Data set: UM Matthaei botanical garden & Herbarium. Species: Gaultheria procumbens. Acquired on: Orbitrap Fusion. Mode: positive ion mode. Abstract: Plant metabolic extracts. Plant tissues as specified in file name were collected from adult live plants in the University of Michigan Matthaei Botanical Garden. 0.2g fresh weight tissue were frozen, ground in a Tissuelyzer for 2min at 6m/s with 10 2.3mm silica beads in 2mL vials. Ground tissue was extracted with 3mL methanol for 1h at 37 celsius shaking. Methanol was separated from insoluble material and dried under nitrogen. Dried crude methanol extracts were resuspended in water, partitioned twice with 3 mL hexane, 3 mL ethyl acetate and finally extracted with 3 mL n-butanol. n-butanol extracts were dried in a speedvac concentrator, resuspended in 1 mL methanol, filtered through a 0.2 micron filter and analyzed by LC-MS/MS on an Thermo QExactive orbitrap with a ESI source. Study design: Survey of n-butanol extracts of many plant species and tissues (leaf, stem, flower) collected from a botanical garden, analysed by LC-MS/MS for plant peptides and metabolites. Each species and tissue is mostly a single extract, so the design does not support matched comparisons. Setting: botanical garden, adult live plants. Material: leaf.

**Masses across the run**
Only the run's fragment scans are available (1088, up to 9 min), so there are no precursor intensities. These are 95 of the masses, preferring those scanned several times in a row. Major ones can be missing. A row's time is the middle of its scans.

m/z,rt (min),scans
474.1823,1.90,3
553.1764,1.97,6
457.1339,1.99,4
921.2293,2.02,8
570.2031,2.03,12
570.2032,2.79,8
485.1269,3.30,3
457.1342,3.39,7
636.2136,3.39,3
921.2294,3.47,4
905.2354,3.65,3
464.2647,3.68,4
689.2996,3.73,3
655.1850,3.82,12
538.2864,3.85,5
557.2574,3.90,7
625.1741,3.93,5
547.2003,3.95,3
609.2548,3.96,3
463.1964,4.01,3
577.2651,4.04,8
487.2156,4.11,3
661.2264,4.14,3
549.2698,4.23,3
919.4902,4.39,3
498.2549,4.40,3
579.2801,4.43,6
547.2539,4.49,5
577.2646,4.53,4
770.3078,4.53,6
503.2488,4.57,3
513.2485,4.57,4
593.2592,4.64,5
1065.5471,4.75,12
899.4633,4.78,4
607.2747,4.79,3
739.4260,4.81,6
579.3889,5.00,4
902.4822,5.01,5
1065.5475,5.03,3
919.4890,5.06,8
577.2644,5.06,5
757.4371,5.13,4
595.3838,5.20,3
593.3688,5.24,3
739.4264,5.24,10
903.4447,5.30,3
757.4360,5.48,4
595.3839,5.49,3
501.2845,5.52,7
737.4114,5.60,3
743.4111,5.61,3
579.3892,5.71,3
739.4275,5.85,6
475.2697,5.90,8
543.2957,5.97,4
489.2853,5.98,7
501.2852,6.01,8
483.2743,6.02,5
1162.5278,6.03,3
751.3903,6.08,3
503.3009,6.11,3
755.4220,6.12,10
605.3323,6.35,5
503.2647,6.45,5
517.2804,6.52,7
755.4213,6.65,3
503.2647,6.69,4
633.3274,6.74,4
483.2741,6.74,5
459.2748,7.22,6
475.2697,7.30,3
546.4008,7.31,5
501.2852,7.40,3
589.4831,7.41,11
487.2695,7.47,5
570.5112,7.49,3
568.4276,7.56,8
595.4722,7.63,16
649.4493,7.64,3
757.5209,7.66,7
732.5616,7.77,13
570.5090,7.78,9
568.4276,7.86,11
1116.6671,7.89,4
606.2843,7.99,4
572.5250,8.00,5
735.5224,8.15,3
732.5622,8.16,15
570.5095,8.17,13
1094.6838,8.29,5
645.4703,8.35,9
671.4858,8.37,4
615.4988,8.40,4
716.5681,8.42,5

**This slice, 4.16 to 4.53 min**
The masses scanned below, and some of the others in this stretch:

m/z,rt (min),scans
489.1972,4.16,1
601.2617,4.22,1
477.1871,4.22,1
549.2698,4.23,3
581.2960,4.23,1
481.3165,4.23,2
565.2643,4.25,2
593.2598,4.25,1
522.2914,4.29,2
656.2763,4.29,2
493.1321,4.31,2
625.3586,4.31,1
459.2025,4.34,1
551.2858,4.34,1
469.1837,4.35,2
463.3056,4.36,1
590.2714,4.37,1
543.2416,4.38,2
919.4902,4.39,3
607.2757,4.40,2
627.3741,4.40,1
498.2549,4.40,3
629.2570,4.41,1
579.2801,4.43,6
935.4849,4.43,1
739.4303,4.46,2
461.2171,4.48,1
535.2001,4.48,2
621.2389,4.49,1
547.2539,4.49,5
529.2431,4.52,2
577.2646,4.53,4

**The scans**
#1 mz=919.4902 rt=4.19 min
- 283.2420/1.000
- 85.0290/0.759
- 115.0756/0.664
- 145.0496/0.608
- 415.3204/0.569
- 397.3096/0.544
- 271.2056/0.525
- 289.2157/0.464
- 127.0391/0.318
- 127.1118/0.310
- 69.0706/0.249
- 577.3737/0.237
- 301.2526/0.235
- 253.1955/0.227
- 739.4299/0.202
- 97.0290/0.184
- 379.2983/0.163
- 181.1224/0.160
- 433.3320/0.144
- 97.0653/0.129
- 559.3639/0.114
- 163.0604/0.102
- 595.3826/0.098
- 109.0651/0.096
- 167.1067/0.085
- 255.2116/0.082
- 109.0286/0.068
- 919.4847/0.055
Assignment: C45H75O19+; most likely C45H74O19 as [M+H]+. No structure assigned. Estimated probability 0.84. Class: Steroids and steroid derivatives.
Peak formulas, by exact mass:
- 69.0706 = C5H9+
- 85.0290 = C4H5O2+
- 97.0290 = C5H5O2+
- 97.0653 = C6H9O+
- 109.0286 = C6H5O2+
- 109.0651 = C7H9O+
- 115.0756 = C6H11O2+
- 127.0391 = C6H7O3+
- 127.1118 = C8H15O+
- 145.0496 = C6H9O4+
- 163.0604 = C6H11O5+
- 167.1067 = C10H15O2+
- 181.1224 = C11H17O2+
- 253.1955 = C19H25+
- 255.2116 = C19H27+
- 271.2056 = C19H27O+
- 283.2420 = C21H31+
- 289.2157 = C19H29O2+
- 301.2526 = C21H33O+
- 379.2983 = C27H39O+
- 397.3096 = C27H41O2+
- 415.3204 = C27H43O3+
- 433.3320 = C27H45O4+
- 559.3639 = C33H51O7+
- 577.3737 = C33H53O8+
- 595.3826 = C33H55O9+
- 739.4299 = C39H63O13+
- 919.4847 = precursor

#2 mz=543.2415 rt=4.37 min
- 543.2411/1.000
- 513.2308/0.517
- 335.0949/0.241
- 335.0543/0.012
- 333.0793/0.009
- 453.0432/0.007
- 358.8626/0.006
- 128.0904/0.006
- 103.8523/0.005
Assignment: C24H40NaO12+; most likely C24H40O12 as [M+Na]+. No structure assigned. Estimated probability 0.99.
Peak formulas, by exact mass:
- 335.0949 = C11H20NaO10+
- 513.2308 = C23H38NaO11+ (loss of CH2O)
- 543.2411 = precursor

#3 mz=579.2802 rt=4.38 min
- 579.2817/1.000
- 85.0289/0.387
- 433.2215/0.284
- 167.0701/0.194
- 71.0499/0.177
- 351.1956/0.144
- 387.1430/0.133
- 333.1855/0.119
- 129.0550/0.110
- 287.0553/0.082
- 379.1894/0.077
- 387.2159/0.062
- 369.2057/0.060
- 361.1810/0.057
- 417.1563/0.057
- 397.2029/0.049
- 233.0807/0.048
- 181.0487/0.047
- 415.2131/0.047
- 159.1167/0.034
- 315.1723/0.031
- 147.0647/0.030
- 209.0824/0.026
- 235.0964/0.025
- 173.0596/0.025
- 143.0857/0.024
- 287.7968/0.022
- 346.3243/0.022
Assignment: C30H43O11+; most likely C30H42O11 as [M+H]+. No structure assigned. Estimated probability 0.98. Class: Steroids and steroid derivatives.
Peak formulas, by exact mass:
- 71.0499 = C4H7O+
- 85.0289 = C4H5O2+
- 129.0550 = C6H9O3+
- 143.0857 = C11H11+
- 147.0647 = C6H11O4+
- 159.1167 = C12H15+
- 167.0701 = C9H11O3+
- 173.0596 = C11H9O2+
- 181.0487 = C9H9O4+
- 233.0807 = C13H13O4+
- 235.0964 = C13H15O4+
- 287.0553 = C15H11O6+
- 351.1956 = C23H27O3+
- 369.2057 = C23H29O4+
- 387.1430 = C21H23O7+
- 387.2159 = C23H31O5+
- 397.2029 = C24H29O5+
- 415.2131 = C24H31O6+
- 417.1563 = C22H25O8+
- 433.2215 = C24H33O7+
- 579.2817 = precursor

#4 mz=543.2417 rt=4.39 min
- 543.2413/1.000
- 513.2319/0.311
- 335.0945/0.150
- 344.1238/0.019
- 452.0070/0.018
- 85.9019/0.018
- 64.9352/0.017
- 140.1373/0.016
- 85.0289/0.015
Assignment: Composition C24H40NaO12+; not identified further. Estimated probability 0.98.
Peak formulas, by exact mass:
- 85.0289 = C4H5O2+
- 335.0945 = C11H20NaO10+
- 513.2319 = C23H38NaO11+ (loss of CH2O)
- 543.2413 = precursor

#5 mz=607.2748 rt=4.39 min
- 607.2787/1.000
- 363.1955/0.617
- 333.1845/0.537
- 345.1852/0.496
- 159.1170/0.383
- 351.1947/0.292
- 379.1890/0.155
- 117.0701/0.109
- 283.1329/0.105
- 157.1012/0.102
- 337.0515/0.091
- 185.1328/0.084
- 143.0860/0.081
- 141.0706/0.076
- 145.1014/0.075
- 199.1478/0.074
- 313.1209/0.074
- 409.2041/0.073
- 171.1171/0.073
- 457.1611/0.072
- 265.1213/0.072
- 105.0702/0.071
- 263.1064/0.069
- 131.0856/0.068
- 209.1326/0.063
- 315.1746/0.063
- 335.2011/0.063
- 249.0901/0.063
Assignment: C31H43O12+; most likely C31H42O12 as [M+H]+. No structure assigned. Estimated probability 0.95. Class: Steroids and steroid derivatives.
Peak formulas, by exact mass:
- 105.0702 = C8H9+
- 117.0701 = C9H9+
- 131.0856 = C10H11+
- 141.0706 = C11H9+
- 143.0860 = C11H11+
- 145.1014 = C11H13+
- 157.1012 = C12H13+
- 159.1170 = C12H15+
- 171.1171 = C13H15+
- 185.1328 = C14H17+
- 199.1478 = C15H19+
- 209.1326 = C16H17+
- 249.0901 = C17H13O2+
- 263.1064 = C18H15O2+
- 265.1213 = C18H17O2+
- 283.1329 = C18H19O3+
- 315.1746 = C23H23O+
- 333.1845 = C23H25O2+
- 335.2011 = C23H27O2+
- 351.1947 = C23H27O3+
- 363.1955 = C24H27O3+
- 379.1890 = C24H27O4+
- 607.2787 = precursor

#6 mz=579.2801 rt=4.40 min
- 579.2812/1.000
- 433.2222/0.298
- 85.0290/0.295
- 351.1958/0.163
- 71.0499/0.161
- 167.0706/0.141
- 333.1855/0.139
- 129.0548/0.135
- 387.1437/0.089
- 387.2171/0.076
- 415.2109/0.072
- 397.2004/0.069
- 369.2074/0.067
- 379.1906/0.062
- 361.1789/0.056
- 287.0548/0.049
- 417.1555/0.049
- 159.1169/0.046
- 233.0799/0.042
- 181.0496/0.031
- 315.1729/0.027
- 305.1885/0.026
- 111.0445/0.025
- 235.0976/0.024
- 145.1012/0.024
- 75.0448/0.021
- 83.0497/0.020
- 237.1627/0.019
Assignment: C30H43O11+; most likely C30H42O11 as [M+H]+. No structure assigned. Estimated probability 0.98. Class: Steroids and steroid derivatives.
Peak formulas, by exact mass:
- 71.0499 = C4H7O+
- 75.0448 = C3H7O2+
- 83.0497 = C5H7O+
- 85.0290 = C4H5O2+
- 111.0445 = C6H7O2+
- 129.0548 = C6H9O3+
- 145.1012 = C11H13+
- 159.1169 = C12H15+
- 167.0706 = C9H11O3+
- 181.0496 = C9H9O4+
- 233.0799 = C13H13O4+
- 235.0976 = C13H15O4+
- 287.0548 = C15H11O6+
- 351.1958 = C23H27O3+
- 369.2074 = C23H29O4+
- 387.1437 = C21H23O7+
- 387.2171 = C23H31O5+
- 397.2004 = C24H29O5+
- 415.2109 = C24H31O6+
- 417.1555 = C22H25O8+
- 433.2222 = C24H33O7+
- 579.2812 = precursor

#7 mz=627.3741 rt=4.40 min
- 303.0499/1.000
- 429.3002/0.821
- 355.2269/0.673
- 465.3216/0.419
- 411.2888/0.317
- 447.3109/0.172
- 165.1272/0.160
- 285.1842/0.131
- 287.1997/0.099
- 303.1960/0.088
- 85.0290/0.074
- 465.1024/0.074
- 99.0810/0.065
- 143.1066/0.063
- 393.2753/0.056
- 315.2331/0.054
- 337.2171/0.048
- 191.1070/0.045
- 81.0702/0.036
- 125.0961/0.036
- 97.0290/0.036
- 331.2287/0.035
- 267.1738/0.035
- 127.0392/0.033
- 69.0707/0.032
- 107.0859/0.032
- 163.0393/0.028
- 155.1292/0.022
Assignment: C33H55O11+; most likely C33H54O11 as [M+H]+. No structure assigned. Estimated probability 0.78. Class: Steroids and steroid derivatives.
Peak formulas, by exact mass:
- 85.0290 = C4H5O2+
- 99.0810 = C6H11O+
- 143.1066 = C8H15O2+
- 165.1272 = C11H17O+
- 191.1070 = C12H15O2+
- 285.1842 = C19H25O2+
- 287.1997 = C19H27O2+
- 303.0499 = C15H11O7+
- 303.1960 = C19H27O3+
- 315.2331 = C21H31O2+
- 337.2171 = C23H29O2+
- 429.3002 = C27H41O4+
- 447.3109 = C27H43O5+
- 465.3216 = C27H45O6+

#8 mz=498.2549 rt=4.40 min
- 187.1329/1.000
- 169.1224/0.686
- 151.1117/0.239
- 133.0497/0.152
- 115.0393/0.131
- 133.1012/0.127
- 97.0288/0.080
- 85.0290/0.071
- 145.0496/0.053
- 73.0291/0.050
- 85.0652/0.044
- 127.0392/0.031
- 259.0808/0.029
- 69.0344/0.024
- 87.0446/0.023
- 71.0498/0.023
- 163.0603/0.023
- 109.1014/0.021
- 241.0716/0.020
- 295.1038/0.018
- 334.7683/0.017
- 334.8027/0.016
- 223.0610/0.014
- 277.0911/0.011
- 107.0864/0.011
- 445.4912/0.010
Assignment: C21H40NO12+; most likely C21H36O12 as [M+NH4]+. No structure assigned. Estimated probability 0.99.
Peak formulas, by exact mass:
- 73.0291 = C3H5O2+
- 85.0290 = C4H5O2+
- 85.0652 = C5H9O+
- 97.0288 = C5H5O2+
- 115.0393 = C5H7O3+
- 133.0497 = C5H9O4+
- 133.1012 = C10H13+
- 145.0496 = C6H9O4+
- 151.1117 = C10H15O+
- 169.1224 = C10H17O2+
- 187.1329 = C10H19O3+

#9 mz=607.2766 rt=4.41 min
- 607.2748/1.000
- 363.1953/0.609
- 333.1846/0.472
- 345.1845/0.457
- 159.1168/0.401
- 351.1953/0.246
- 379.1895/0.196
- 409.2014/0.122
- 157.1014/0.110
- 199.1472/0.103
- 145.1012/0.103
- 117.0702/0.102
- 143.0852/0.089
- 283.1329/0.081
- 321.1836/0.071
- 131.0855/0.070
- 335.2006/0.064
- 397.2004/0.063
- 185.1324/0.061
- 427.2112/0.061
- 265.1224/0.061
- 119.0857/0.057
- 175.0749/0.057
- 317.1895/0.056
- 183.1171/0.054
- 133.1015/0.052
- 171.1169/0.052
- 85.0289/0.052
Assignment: C31H43O12+; most likely C31H42O12 as [M+H]+. No structure assigned. Estimated probability 0.96. Class: Steroids and steroid derivatives.
Peak formulas, by exact mass:
- 85.0289 = C4H5O2+
- 117.0702 = C9H9+
- 119.0857 = C9H11+
- 131.0855 = C10H11+
- 133.1015 = C10H13+
- 143.0852 = C11H11+
- 145.1012 = C11H13+
- 157.1014 = C12H13+
- 159.1168 = C12H15+
- 171.1169 = C13H15+
- 175.0749 = C11H11O2+
- 183.1171 = C14H15+
- 185.1324 = C14H17+
- 265.1224 = C18H17O2+
- 283.1329 = C18H19O3+
- 317.1895 = C23H25O+
- 321.1836 = C22H25O2+
- 333.1846 = C23H25O2+
- 335.2006 = C23H27O2+
- 351.1953 = C23H27O3+
- 363.1953 = C24H27O3+
- 379.1895 = C24H27O4+
- 397.2004 = C24H29O5+
- 409.2014 = C25H29O5+
- 427.2112 = C25H31O6+
- 607.2748 = precursor

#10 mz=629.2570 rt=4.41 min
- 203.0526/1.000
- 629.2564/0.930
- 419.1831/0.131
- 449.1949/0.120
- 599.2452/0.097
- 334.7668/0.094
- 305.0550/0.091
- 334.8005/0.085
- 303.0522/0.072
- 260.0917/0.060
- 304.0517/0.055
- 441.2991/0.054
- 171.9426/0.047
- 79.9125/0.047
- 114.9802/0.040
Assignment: Appears at about the same time as scan 5, and together they fit one molecule, C31H42O12, as [M+H]+ there and [M+Na]+ here. The ion is then C31H42NaO12+.
Peak formulas, by exact mass:
- 203.0526 = C6H12NaO6+
- 419.1831 = C24H28NaO5+
- 449.1949 = C25H30NaO6+
- 599.2452 = C30H40NaO11+ (loss of CH2O)
- 629.2564 = precursor

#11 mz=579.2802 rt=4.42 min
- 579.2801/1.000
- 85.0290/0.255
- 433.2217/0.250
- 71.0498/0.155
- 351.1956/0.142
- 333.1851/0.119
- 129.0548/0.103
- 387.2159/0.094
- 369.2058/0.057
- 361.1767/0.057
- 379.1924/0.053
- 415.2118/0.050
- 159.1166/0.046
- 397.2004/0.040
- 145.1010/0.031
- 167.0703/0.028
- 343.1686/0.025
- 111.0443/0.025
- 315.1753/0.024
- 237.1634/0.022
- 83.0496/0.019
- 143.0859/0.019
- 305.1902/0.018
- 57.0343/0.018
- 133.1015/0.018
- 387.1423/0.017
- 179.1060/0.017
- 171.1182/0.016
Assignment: C30H43O11+; most likely C30H42O11 as [M+H]+. No structure assigned. Estimated probability 0.97. Class: Steroids and steroid derivatives.
Peak formulas, by exact mass:
- 57.0343 = C3H5O+
- 71.0498 = C4H7O+
- 83.0496 = C5H7O+
- 85.0290 = C4H5O2+
- 111.0443 = C6H7O2+
- 129.0548 = C6H9O3+
- 133.1015 = C10H13+
- 143.0859 = C11H11+
- 145.1010 = C11H13+
- 159.1166 = C12H15+
- 167.0703 = C9H11O3+
- 179.1060 = C11H15O2+
- 237.1634 = C18H21+
- 305.1902 = C22H25O+
- 315.1753 = C23H23O+
- 351.1956 = C23H27O3+
- 369.2058 = C23H29O4+
- 387.1423 = C21H23O7+
- 387.2159 = C23H31O5+
- 397.2004 = C24H29O5+
- 415.2118 = C24H31O6+
- 433.2217 = C24H33O7+
- 579.2801 = precursor

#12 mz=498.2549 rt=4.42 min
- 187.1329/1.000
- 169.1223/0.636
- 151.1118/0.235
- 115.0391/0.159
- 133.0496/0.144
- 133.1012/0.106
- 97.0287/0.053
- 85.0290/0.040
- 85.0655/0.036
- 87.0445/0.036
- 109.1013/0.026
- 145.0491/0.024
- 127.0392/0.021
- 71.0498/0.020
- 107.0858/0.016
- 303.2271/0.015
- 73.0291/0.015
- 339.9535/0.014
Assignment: C21H40NO12+; most likely C21H36O12 as [M+NH4]+. No structure assigned. Estimated probability 0.99.
Peak formulas, by exact mass:
- 85.0290 = C4H5O2+
- 97.0287 = C5H5O2+
- 115.0391 = C5H7O3+
- 133.0496 = C5H9O4+
- 133.1012 = C10H13+
- 151.1118 = C10H15O+
- 169.1223 = C10H17O2+
- 187.1329 = C10H19O3+

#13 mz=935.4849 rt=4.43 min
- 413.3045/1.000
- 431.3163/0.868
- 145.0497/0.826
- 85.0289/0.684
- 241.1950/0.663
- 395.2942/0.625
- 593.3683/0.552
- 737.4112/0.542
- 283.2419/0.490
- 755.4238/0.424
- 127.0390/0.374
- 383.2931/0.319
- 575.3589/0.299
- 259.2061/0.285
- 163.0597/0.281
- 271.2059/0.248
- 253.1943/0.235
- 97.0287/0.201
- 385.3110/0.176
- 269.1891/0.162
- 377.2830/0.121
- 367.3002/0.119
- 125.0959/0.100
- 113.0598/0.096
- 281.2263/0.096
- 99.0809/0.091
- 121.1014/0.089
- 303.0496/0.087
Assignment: C45H75O20+; most likely C45H74O20 as [M+H]+. No structure assigned. Estimated probability 0.97. Class: Steroids and steroid derivatives.
Peak formulas, by exact mass:
- 85.0289 = C4H5O2+
- 97.0287 = C5H5O2+
- 99.0809 = C6H11O+
- 113.0598 = C6H9O2+
- 121.1014 = C9H13+
- 125.0959 = C8H13O+
- 127.0390 = C6H7O3+
- 145.0497 = C6H9O4+
- 163.0597 = C6H11O5+
- 241.1950 = C18H25+
- 253.1943 = C19H25+
- 259.2061 = C18H27O+
- 269.1891 = C19H25O+
- 271.2059 = C19H27O+
- 281.2263 = C21H29+
- 283.2419 = C21H31+
- 303.0496 = C15H11O7+
- 367.3002 = C26H39O+
- 377.2830 = C27H37O+
- 383.2931 = C26H39O2+
- 385.3110 = C26H41O2+
- 395.2942 = C27H39O2+
- 413.3045 = C27H41O3+
- 431.3163 = C27H43O4+
- 575.3589 = C33H51O8+
- 593.3683 = C33H53O9+
- 737.4112 = C39H61O13+
- 755.4238 = C39H63O14+

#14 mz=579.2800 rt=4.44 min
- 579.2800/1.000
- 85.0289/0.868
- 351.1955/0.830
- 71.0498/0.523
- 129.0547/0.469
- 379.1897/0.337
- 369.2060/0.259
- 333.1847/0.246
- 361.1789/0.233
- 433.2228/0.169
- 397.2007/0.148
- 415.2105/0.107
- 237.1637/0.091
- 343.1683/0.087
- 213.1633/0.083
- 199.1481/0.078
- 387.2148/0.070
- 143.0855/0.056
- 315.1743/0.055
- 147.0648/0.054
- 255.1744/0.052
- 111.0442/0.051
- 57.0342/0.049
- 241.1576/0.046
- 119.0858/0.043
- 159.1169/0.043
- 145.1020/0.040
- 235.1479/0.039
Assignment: C30H43O11+; most likely C30H42O11 as [M+H]+. No structure assigned. Estimated probability 0.99. Class: Steroids and steroid derivatives.
Peak formulas, by exact mass:
- 57.0342 = C3H5O+
- 71.0498 = C4H7O+
- 85.0289 = C4H5O2+
- 111.0442 = C6H7O2+
- 119.0858 = C9H11+
- 129.0547 = C6H9O3+
- 143.0855 = C11H11+
- 145.1020 = C11H13+
- 147.0648 = C6H11O4+
- 159.1169 = C12H15+
- 199.1481 = C15H19+
- 213.1633 = C16H21+
- 235.1479 = C18H19+
- 237.1637 = C18H21+
- 255.1744 = C18H23O+
- 315.1743 = C23H23O+
- 351.1955 = C23H27O3+
- 369.2060 = C23H29O4+
- 397.2007 = C24H29O5+
- 415.2105 = C24H31O6+
- 433.2228 = C24H33O7+
- 579.2800 = precursor

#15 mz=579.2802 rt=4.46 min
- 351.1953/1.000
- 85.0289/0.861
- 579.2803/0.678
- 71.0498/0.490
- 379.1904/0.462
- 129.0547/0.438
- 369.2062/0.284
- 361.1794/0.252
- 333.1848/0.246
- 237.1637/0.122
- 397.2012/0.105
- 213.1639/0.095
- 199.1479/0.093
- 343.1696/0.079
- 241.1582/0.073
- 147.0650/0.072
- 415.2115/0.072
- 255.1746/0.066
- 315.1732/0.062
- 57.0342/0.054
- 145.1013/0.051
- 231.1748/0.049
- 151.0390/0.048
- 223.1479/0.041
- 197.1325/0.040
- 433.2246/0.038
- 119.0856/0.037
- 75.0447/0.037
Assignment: C30H43O11+; most likely C30H42O11 as [M+H]+. No structure assigned. Estimated probability 0.99. Class: Steroids and steroid derivatives.
Peak formulas, by exact mass:
- 57.0342 = C3H5O+
- 71.0498 = C4H7O+
- 85.0289 = C4H5O2+
- 129.0547 = C6H9O3+
- 145.1013 = C11H13+
- 147.0650 = C6H11O4+
- 151.0390 = C8H7O3+
- 199.1479 = C15H19+
- 213.1639 = C16H21+
- 223.1479 = C17H19+
- 231.1748 = C16H23O+
- 237.1637 = C18H21+
- 241.1582 = C17H21O+
- 255.1746 = C18H23O+
- 315.1732 = C23H23O+
- 351.1953 = C23H27O3+
- 369.2062 = C23H29O4+
- 397.2012 = C24H29O5+
- 415.2115 = C24H31O6+
- 579.2803 = precursor

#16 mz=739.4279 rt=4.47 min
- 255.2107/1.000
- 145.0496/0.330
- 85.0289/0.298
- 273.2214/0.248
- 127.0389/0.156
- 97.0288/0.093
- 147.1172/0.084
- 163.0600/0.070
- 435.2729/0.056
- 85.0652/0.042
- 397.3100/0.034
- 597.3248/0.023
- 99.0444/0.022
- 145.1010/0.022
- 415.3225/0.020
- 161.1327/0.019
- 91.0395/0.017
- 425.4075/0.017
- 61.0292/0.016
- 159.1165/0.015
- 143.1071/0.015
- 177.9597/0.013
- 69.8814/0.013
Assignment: Composition C39H63O13+; not identified further. Estimated probability 0.99. Class: Steroids and steroid derivatives.
Peak formulas, by exact mass:
- 85.0289 = C4H5O2+
- 85.0652 = C5H9O+
- 97.0288 = C5H5O2+
- 127.0389 = C6H7O3+
- 145.0496 = C6H9O4+
- 147.1172 = C11H15+
- 163.0600 = C6H11O5+
- 255.2107 = C19H27+
- 273.2214 = C19H29O+
- 435.2729 = C25H39O6+

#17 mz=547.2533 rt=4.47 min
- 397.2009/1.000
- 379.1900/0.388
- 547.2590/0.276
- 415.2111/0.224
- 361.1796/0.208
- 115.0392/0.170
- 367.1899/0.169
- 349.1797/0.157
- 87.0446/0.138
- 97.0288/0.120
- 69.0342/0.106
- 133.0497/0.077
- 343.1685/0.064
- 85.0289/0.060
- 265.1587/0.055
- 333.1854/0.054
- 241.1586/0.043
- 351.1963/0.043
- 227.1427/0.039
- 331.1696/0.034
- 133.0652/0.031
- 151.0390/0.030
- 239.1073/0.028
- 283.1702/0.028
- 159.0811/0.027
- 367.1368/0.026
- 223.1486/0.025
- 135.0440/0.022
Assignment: C29H39O10+; most likely C29H38O10 as [M+H]+. No structure assigned. Estimated probability 0.89. Class: Steroids and steroid derivatives.
Peak formulas, by exact mass:
- 69.0342 = C4H5O+
- 85.0289 = C4H5O2+
- 87.0446 = C4H7O2+
- 97.0288 = C5H5O2+
- 115.0392 = C5H7O3+
- 133.0497 = C5H9O4+
- 241.1586 = C17H21O+
- 265.1587 = C19H21O+
- 333.1854 = C23H25O2+
- 349.1797 = C23H25O3+
- 351.1963 = C23H27O3+
- 367.1899 = C23H27O4+
- 379.1900 = C24H27O4+
- 397.2009 = C24H29O5+
- 415.2111 = C24H31O6+
- 547.2590 = precursor

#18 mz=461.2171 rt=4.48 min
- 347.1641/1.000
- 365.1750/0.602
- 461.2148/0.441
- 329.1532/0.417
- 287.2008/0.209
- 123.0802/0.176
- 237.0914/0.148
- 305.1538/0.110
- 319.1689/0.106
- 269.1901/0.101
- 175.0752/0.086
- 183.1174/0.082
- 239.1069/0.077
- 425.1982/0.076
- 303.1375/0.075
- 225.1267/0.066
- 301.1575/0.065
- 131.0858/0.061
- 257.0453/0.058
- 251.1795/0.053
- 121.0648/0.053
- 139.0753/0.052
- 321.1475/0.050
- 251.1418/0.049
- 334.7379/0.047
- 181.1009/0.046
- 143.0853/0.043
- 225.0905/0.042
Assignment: Tentatively CC(=O)OC1C(c2ccc(=O)oc2)C2(C)CCC3C(CCC4(O)CC(O)CCC34O)C23OC13 or a related isomer (C25H32O8, [M+H]+). Estimated probability 0.51.
Ranked candidates for C25H32O8 [M+H]+:
- 39% CC(=O)OC1C(c2ccc(=O)oc2)C2(C)CCC3C(CCC4(O)CC(O)CCC34O)C23OC13
- 8% CC(=O)OC1C(c2ccc(=O)oc2)C2C(O)CC3C(CCC4C(O)C(O)CCC43C)C23OC13
- 53% something else
Peak formulas, by exact mass:
- 121.0648 = C8H9O+
- 123.0802 = C8H11O+
- 131.0858 = C10H11+
- 139.0753 = C8H11O2+
- 143.0853 = C11H11+
- 175.0752 = C11H11O2+
- 181.1009 = C14H13+
- 183.1174 = C14H15+
- 225.0905 = C15H13O2+
- 225.1267 = C16H17O+
- 237.0914 = C16H13O2+
- 239.1069 = C16H15O2+
- 251.1795 = C19H23+
- 257.0453 = C14H9O5+
- 269.1901 = C19H25O+
- 287.2008 = C19H27O2+
- 301.1575 = C22H21O+
- 319.1689 = C22H23O2+
- 329.1532 = C23H21O2+
- 347.1641 = C23H23O3+
- 365.1750 = C23H25O4+
- 425.1982 = C25H29O6+ (loss of 2 H2O)
- 461.2148 = precursor

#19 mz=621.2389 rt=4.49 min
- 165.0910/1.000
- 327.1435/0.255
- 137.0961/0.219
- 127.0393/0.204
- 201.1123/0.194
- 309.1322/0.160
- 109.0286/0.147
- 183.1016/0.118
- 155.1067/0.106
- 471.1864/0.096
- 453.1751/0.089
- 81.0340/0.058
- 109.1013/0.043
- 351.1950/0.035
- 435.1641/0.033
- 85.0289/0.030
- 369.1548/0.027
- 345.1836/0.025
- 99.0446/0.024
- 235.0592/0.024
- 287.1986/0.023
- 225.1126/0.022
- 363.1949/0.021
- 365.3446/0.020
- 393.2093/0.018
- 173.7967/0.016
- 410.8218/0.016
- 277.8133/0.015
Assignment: C27H41O16+; most likely C27H40O16 as [M+H]+. No structure assigned. Estimated probability 0.79.
Peak formulas, by exact mass:
- 81.0340 = C5H5O+
- 109.0286 = C6H5O2+
- 109.1013 = C8H13+
- 127.0393 = C6H7O3+
- 137.0961 = C9H13O+
- 155.1067 = C9H15O2+
- 165.0910 = C10H13O2+
- 183.1016 = C10H15O3+
- 201.1123 = C10H17O4+
- 309.1322 = C16H21O6+
- 327.1435 = C16H23O7+
- 453.1751 = C22H29O10+
- 471.1864 = C22H31O11+

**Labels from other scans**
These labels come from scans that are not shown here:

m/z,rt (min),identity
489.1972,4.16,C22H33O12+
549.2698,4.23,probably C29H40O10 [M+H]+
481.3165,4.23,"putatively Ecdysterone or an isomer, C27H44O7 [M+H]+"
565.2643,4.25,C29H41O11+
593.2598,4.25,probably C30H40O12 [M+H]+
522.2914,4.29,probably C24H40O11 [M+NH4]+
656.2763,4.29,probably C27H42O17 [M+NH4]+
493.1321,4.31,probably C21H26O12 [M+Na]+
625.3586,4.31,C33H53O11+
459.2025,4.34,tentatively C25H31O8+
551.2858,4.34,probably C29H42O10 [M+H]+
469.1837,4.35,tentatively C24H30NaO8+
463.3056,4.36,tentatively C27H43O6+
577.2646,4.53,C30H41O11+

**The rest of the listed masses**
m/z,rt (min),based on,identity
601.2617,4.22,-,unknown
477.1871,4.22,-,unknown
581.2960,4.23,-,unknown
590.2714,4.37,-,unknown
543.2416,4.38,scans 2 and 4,probably C24H40O12 [M+Na]+
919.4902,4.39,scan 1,probably C45H74O19 [M+H]+
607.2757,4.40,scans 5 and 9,probably C31H42O12 [M+H]+
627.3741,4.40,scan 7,probably C33H54O11 [M+H]+
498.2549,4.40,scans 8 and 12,probably C21H36O12 [M+NH4]+
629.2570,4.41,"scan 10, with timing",probably [M+Na]+ of the molecule that gives 607.2757 (C31H42O12)
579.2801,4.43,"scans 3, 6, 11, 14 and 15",probably C30H42O11 [M+H]+
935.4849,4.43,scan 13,probably C45H74O20 [M+H]+
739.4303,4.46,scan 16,C39H63O13+
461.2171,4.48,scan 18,"tentatively CC(=O)OC1C(c2ccc(=O)oc2)C2(C)CCC3C(CCC4(O)CC(O)CCC34O)C23OC13 or an isomer, C25H32O8 [M+H]+"
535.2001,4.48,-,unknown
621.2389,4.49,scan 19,probably C27H40O16 [M+H]+
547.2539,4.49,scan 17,probably C29H38O10 [M+H]+
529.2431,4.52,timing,probably [M+H-H2O]+ of the molecule that gives 547.2539 (C29H38O10)

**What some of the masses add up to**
- At 4.40 min, 2 masses probably come from one molecule, C31H42O12: 607.2757 [M+H]+ and 629.2570 [M+Na]+.
- At 4.49 min, 2 masses probably come from one molecule, C29H38O10: 547.2539 [M+H]+ and 529.2431 [M+H-H2O]+.